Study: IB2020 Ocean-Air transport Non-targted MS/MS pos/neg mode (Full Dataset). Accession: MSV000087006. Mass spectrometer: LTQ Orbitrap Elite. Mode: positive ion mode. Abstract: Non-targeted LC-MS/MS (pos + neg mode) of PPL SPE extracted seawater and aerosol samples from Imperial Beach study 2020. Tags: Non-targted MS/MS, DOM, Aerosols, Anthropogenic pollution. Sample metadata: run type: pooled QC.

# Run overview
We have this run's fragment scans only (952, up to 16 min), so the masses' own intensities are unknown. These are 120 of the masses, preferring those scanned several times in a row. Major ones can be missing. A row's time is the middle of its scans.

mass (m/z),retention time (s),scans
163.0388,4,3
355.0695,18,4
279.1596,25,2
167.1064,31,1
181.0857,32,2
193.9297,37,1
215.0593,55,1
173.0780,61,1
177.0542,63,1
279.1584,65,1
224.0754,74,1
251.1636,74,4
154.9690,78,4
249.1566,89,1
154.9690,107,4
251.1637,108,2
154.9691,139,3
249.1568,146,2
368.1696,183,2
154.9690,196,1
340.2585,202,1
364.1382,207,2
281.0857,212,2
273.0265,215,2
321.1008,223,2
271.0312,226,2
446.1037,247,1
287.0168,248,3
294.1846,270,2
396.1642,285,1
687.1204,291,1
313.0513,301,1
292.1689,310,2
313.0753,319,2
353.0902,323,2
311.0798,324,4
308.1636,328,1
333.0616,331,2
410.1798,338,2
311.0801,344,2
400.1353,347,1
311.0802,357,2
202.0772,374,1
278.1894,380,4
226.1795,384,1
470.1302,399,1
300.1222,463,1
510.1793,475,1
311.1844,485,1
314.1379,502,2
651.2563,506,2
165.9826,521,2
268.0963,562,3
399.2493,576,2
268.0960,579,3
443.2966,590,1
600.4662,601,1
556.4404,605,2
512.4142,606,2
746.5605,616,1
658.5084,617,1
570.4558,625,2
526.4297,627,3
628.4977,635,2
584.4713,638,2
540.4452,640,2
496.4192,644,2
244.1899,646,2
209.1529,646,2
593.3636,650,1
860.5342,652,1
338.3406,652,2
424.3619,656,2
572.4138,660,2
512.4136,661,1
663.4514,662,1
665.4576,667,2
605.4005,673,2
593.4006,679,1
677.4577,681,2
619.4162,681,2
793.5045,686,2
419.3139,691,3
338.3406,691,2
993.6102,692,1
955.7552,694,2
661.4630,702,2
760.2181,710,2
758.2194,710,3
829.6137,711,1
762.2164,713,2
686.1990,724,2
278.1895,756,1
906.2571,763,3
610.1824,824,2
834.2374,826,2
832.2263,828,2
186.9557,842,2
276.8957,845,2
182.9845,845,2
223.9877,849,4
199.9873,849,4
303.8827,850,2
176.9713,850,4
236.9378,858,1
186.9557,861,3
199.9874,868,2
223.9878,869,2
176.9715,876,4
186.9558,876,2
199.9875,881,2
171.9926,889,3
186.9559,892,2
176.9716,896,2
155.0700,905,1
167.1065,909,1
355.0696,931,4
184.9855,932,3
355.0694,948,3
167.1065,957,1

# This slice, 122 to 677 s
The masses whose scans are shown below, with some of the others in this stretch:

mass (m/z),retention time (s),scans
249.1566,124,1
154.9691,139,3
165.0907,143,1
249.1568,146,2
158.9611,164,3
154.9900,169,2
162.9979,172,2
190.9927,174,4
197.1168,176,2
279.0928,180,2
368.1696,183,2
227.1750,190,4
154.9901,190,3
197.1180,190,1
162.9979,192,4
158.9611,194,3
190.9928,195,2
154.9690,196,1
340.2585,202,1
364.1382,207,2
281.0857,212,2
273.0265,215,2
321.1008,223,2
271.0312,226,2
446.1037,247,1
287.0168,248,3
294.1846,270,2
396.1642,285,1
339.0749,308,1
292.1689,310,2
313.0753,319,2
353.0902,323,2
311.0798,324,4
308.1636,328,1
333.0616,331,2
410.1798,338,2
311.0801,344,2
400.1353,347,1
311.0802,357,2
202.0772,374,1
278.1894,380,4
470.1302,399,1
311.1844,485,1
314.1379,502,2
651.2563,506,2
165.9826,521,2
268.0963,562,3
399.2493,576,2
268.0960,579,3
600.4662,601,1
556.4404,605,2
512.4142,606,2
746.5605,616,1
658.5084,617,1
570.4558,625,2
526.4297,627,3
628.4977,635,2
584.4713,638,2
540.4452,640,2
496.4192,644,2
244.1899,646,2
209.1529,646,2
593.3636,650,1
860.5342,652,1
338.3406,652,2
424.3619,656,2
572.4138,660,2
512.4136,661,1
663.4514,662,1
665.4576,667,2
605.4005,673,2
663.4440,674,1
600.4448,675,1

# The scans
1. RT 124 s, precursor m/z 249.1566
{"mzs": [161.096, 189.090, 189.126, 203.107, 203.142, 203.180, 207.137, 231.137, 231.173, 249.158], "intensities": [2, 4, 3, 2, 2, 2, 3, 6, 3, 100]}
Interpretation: Composition C12H22N2NaO2+; not identified further. Another ion of the same compound would help confirm this.

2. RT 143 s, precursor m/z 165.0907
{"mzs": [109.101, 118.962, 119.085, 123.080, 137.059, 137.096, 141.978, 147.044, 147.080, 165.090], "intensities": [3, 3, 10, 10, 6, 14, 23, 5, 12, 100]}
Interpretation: C10H13O2+; most likely C10H12O2 as [M+H]+. No structure assigned. Confidence 0.81.
Chance of each structure for C10H12O2 [M+H]+: Duroquinone, CC1=C(C)C(=O)C(C)=C(C)C1=O 0.35; 7a-methyl-2,3,6,7-tetrahydroindene-1,5-dione, CC12CCC(=O)C=C1CCC2=O 0.04; not listed 0.61
Peaks: m/z 109.101 C8H13+ loss of C2O2; m/z 119.085 C9H11+ loss of CH2O2; m/z 123.080 C8H11O+ loss of C2H2O; m/z 137.059 C8H9O2+ loss of C2H4; m/z 137.096 C9H13O+ loss of CO; m/z 147.080 C10H11O+ loss of H2O; m/z 165.090 C10H13O2+ (precursor)

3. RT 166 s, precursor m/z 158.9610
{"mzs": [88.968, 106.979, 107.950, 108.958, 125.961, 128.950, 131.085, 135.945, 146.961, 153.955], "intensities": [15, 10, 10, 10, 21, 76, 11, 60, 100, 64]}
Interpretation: Likely inorganic or metal-containing ion. Confidence 0.80.

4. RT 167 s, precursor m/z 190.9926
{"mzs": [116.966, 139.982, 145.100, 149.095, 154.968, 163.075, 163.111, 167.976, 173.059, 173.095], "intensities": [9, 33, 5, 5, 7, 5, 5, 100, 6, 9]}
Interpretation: Likely inorganic or metal-containing ion. Confidence 0.80.

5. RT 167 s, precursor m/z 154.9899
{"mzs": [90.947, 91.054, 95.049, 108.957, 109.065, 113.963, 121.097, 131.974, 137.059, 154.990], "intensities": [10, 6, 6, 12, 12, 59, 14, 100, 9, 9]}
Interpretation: Reads as iron adduct ion (FeC4H7N2O+). Confidence 0.95.

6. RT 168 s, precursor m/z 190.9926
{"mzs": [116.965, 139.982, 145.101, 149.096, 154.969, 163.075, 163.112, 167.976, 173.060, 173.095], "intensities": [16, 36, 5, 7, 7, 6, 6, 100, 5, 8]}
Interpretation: Likely inorganic or metal-containing ion. Confidence 0.80.

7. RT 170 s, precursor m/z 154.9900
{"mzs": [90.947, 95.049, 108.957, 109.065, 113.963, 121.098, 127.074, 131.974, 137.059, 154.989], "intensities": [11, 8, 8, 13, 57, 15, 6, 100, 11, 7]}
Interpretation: Reads as iron adduct ion (FeC4H7N2O+). Confidence 0.95.

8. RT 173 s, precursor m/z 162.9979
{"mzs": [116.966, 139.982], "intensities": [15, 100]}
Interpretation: Likely inorganic or metal-containing ion. Confidence 0.80.

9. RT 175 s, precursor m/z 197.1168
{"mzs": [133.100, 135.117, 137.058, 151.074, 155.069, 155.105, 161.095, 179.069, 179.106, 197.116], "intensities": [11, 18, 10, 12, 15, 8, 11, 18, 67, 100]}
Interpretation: Tentatively Loliolide, CC1(C)CC(O)CC2(C)OC(=O)C=C12 or a related isomer (C11H16O3, [M+H]+). Confidence 0.52.
Chance of each structure for C11H16O3 [M+H]+: Loliolide, CC1(C)CC(O)CC2(C)OC(=O)C=C12 0.23; not listed 0.77
Peaks: m/z 133.100 C10H13+ loss of CH2O2 + H2O; m/z 135.117 C10H15+ loss of CH2O3; m/z 137.058 C8H9O2+ loss of C3H8O; m/z 151.074 C9H11O2+ loss of C2H6O; m/z 155.069 C8H11O3+ loss of C3H6; m/z 155.105 C9H15O2+ loss of C2H2O; m/z 161.095 C11H13O+ loss of 2 H2O; m/z 179.106 C11H15O2+ loss of H2O; m/z 197.116 C11H17O3+ (precursor)

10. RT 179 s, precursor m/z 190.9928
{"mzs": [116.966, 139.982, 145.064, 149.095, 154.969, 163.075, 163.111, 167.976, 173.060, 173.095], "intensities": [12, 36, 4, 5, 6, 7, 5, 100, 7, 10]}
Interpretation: Likely inorganic or metal-containing ion. Confidence 0.80.

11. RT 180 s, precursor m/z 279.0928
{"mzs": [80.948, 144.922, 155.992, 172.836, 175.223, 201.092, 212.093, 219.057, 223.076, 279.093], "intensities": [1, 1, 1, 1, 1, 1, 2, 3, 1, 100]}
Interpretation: Ion formula probably C18H16OP+. This spectrum alone may not be enough to confirm it.

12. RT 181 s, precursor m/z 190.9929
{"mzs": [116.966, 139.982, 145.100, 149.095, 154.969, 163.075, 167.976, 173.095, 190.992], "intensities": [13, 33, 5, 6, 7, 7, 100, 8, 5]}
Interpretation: Likely inorganic or metal-containing ion. Confidence 0.80.

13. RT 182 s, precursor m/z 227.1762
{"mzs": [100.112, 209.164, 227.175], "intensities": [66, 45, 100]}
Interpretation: Tentatively 1,8-diazacyclotetradecane-2,7-dione, O=C1CCCCC(=O)NCCCCCCN1 (C12H22N2O2, [M+H]+). Confidence 0.65.
Chance of each structure for C12H22N2O2 [M+H]+: 1,8-diazacyclotetradecane-2,7-dione, O=C1CCCCC(=O)NCCCCCCN1 0.65; not listed 0.35
Peaks: m/z 100.112 C6H14N+; m/z 209.164 C12H21N2O+ loss of H2O; m/z 227.175 C12H23N2O2+ (precursor)

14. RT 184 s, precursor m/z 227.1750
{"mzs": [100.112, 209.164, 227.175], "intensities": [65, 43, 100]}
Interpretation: Tentatively 1,8-diazacyclotetradecane-2,7-dione, O=C1CCCCC(=O)NCCCCCCN1 (C12H22N2O2, [M+H]+). Confidence 0.65.
Chance of each structure for C12H22N2O2 [M+H]+: 1,8-diazacyclotetradecane-2,7-dione, O=C1CCCCC(=O)NCCCCCCN1 0.65; not listed 0.35
Peaks: m/z 100.112 C6H14N+; m/z 209.164 C12H21N2O+ loss of H2O; m/z 227.175 C12H23N2O2+ (precursor)

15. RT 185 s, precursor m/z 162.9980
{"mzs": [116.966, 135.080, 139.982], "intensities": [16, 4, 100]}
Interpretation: Likely inorganic or metal-containing ion. Confidence 0.80.

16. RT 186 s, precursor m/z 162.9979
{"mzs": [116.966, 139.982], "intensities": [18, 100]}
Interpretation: Likely inorganic or metal-containing ion. Confidence 0.80.

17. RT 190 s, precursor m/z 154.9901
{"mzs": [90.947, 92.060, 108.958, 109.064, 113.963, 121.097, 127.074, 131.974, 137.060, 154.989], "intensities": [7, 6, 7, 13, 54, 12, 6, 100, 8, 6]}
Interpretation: Reads as iron adduct ion (FeC4H7N2O+). Confidence 0.95.

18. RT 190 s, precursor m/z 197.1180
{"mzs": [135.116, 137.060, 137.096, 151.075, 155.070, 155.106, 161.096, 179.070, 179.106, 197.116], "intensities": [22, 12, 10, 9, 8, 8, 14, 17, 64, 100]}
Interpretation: [M+H]+ of C11H16O3; probably Loliolide, CC1(C)CC(O)CC2(C)OC(=O)C=C12 or a near isomer. Confidence 0.82. Class: Benzofurans.
Chance of each structure for C11H16O3 [M+H]+: Loliolide, CC1(C)CC(O)CC2(C)OC(=O)C=C12 0.43; not listed 0.57
Peaks: m/z 135.116 C10H15+ loss of CH2O3; m/z 137.060 C8H9O2+ loss of C3H8O; m/z 137.096 C9H13O+ loss of C2H4O2; m/z 151.075 C9H11O2+ loss of C2H6O; m/z 155.070 C8H11O3+ loss of C3H6; m/z 155.106 C9H15O2+ loss of C2H2O; m/z 161.096 C11H13O+ loss of 2 H2O; m/z 179.106 C11H15O2+ loss of H2O; m/z 197.116 C11H17O3+ (precursor)

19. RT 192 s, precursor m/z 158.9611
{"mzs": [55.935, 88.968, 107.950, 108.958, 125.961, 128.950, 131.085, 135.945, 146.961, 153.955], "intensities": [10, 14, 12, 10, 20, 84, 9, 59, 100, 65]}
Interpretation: Likely inorganic or metal-containing ion. Confidence 0.80.

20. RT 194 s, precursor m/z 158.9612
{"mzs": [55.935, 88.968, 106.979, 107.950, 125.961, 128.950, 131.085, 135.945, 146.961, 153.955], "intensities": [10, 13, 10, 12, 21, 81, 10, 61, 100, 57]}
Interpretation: Likely inorganic or metal-containing ion. Confidence 0.80.

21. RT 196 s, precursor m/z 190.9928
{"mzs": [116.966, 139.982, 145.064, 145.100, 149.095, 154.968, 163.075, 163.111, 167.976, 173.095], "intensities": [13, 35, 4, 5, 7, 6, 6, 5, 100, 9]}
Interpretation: Likely inorganic or metal-containing ion. Confidence 0.80.

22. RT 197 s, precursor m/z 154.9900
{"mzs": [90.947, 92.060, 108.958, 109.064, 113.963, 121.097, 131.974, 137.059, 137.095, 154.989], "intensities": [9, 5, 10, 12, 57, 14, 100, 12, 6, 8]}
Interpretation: Reads as iron adduct ion (FeC4H7N2O+). Confidence 0.95.

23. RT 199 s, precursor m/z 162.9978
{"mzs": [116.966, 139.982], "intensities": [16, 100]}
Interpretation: Likely inorganic or metal-containing ion. Confidence 0.80.

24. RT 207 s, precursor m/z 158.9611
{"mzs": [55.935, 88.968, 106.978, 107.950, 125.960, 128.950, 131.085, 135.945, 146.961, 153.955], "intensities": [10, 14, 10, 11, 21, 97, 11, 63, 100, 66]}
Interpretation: Likely inorganic or metal-containing ion. Confidence 0.80.

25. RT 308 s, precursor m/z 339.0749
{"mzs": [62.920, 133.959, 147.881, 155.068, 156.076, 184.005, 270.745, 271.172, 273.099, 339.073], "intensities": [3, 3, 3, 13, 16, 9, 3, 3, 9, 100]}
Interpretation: Ion formula probably C13H15N4O5S+. Confidence 0.54.
Chance of each structure for C13H14N4O5S [M+H]+: COc1cc(NS(=O)(=O)c2ccc(NC=O)cc2)nc(OC)n1 0.10; COc1cc(OC)nc(NS(=O)(=O)c2ccc(NC=O)cc2)n1 (in silico) 0.10; not listed 0.80
Peaks: m/z 155.068 C6H9N3O2+•; m/z 156.076 C6H10N3O2+; m/z 184.005 C7H6NO3S+; m/z 273.099 C13H13N4O3+ loss of H2O2S; m/z 339.073 C13H15N4O5S+ (precursor)

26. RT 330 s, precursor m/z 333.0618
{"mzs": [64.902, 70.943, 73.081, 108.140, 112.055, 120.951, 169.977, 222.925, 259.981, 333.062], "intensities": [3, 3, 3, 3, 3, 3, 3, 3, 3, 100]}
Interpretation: Composition C12H14N4NaO4S+; not identified further. Another ion of the same compound would help confirm this.

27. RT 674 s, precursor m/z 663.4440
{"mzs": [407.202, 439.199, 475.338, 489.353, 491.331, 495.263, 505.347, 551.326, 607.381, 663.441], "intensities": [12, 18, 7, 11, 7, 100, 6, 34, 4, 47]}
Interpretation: Ion formula probably C33H68KO10+. Another ion of the same compound would help confirm this. Much of the strong signal is not assigned to this ion.

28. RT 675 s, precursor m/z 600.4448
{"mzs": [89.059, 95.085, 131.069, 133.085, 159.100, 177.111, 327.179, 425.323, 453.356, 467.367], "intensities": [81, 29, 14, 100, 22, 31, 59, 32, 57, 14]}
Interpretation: Ion formula probably C33H62NO8+.
Peaks: m/z 95.085 C7H11+; m/z 131.069 C6H11O3+; m/z 159.100 C8H15O3+; m/z 327.179 C17H27O6+; m/z 425.323 C25H45O5+; m/z 453.356 C27H49O5+

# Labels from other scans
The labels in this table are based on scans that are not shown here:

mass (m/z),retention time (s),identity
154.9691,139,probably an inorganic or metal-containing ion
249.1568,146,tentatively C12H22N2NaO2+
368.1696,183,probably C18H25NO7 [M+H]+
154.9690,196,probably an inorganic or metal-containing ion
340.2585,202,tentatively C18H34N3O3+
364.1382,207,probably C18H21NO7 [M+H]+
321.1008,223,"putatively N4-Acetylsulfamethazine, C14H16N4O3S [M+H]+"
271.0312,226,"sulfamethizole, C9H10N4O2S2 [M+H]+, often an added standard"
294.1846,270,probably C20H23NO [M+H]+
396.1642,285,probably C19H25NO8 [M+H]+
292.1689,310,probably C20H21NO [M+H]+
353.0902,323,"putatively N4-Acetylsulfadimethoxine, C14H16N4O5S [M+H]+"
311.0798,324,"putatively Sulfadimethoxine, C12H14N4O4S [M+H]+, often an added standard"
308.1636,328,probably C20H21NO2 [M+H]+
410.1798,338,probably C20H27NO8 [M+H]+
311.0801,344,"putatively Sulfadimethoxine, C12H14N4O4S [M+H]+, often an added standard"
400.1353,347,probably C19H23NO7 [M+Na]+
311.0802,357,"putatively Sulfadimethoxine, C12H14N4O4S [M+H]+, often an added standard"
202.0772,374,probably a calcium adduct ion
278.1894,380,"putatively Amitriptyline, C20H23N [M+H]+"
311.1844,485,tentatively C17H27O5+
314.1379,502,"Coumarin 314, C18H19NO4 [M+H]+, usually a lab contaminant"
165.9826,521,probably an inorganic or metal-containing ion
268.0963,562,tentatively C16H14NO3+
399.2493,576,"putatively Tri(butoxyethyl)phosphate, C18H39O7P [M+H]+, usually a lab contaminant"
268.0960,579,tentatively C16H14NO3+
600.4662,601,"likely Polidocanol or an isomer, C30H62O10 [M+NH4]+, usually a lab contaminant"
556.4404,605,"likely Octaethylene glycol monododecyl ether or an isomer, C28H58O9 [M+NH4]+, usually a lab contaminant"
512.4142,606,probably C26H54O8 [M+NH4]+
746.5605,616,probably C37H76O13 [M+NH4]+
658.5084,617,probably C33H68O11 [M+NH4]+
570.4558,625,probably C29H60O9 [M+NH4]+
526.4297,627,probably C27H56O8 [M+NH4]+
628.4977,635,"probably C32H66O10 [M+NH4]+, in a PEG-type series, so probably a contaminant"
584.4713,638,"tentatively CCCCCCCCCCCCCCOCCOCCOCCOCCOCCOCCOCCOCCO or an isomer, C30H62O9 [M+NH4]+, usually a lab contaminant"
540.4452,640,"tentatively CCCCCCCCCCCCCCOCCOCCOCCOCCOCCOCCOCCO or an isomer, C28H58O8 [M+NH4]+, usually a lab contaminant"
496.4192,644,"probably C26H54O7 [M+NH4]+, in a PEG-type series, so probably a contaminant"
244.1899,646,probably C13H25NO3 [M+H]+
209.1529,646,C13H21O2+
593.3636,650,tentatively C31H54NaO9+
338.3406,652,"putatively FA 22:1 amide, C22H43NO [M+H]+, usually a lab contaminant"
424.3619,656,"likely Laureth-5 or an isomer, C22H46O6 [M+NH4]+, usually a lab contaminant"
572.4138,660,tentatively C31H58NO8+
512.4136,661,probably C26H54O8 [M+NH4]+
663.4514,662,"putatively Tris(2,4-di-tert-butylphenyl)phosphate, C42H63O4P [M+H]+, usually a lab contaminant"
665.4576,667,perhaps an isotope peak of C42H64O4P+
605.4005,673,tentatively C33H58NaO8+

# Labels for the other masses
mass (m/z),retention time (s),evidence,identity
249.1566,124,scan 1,probably C12H22N2NaO2+
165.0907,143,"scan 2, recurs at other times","probably C10H12O2 [M+H]+ (perhaps background, or a peak's tail)"
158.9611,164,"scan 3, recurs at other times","probably an inorganic or metal-containing ion (perhaps background, or a peak's tail)"
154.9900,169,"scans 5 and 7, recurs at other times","probably an iron adduct ion (perhaps background, or a peak's tail)"
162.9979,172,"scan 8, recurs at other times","probably an inorganic or metal-containing ion (perhaps background, or a peak's tail)"
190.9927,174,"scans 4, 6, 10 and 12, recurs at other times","probably an inorganic or metal-containing ion (perhaps background, or a peak's tail)"
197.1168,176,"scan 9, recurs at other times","tentatively Loliolide or an isomer, C11H16O3 [M+H]+ (perhaps background, or a peak's tail)"
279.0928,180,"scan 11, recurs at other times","tentatively C18H16OP+ (perhaps background, or a peak's tail)"
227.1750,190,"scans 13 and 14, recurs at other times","tentatively 1,8-diazacyclotetradecane-2,7-dione, C12H22N2O2 [M+H]+, usually a lab contaminant (perhaps background, or a peak's tail)"
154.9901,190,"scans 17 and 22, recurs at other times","probably an iron adduct ion (perhaps background, or a peak's tail)"
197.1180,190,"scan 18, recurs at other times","likely Loliolide or an isomer, C11H16O3 [M+H]+ (perhaps background, or a peak's tail)"
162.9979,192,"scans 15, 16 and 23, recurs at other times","probably an inorganic or metal-containing ion (perhaps background, or a peak's tail)"
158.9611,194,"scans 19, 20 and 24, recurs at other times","probably an inorganic or metal-containing ion (perhaps background, or a peak's tail)"
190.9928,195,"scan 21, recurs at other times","probably an inorganic or metal-containing ion (perhaps background, or a peak's tail)"
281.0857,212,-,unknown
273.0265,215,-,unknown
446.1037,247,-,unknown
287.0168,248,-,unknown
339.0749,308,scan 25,tentatively C13H15N4O5S+
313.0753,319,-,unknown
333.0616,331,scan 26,probably C12H14N4NaO4S+
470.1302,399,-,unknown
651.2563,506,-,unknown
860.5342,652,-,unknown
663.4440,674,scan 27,tentatively C33H68KO10+ (the spectrum may be mixed)
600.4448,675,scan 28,tentatively C33H62NO8+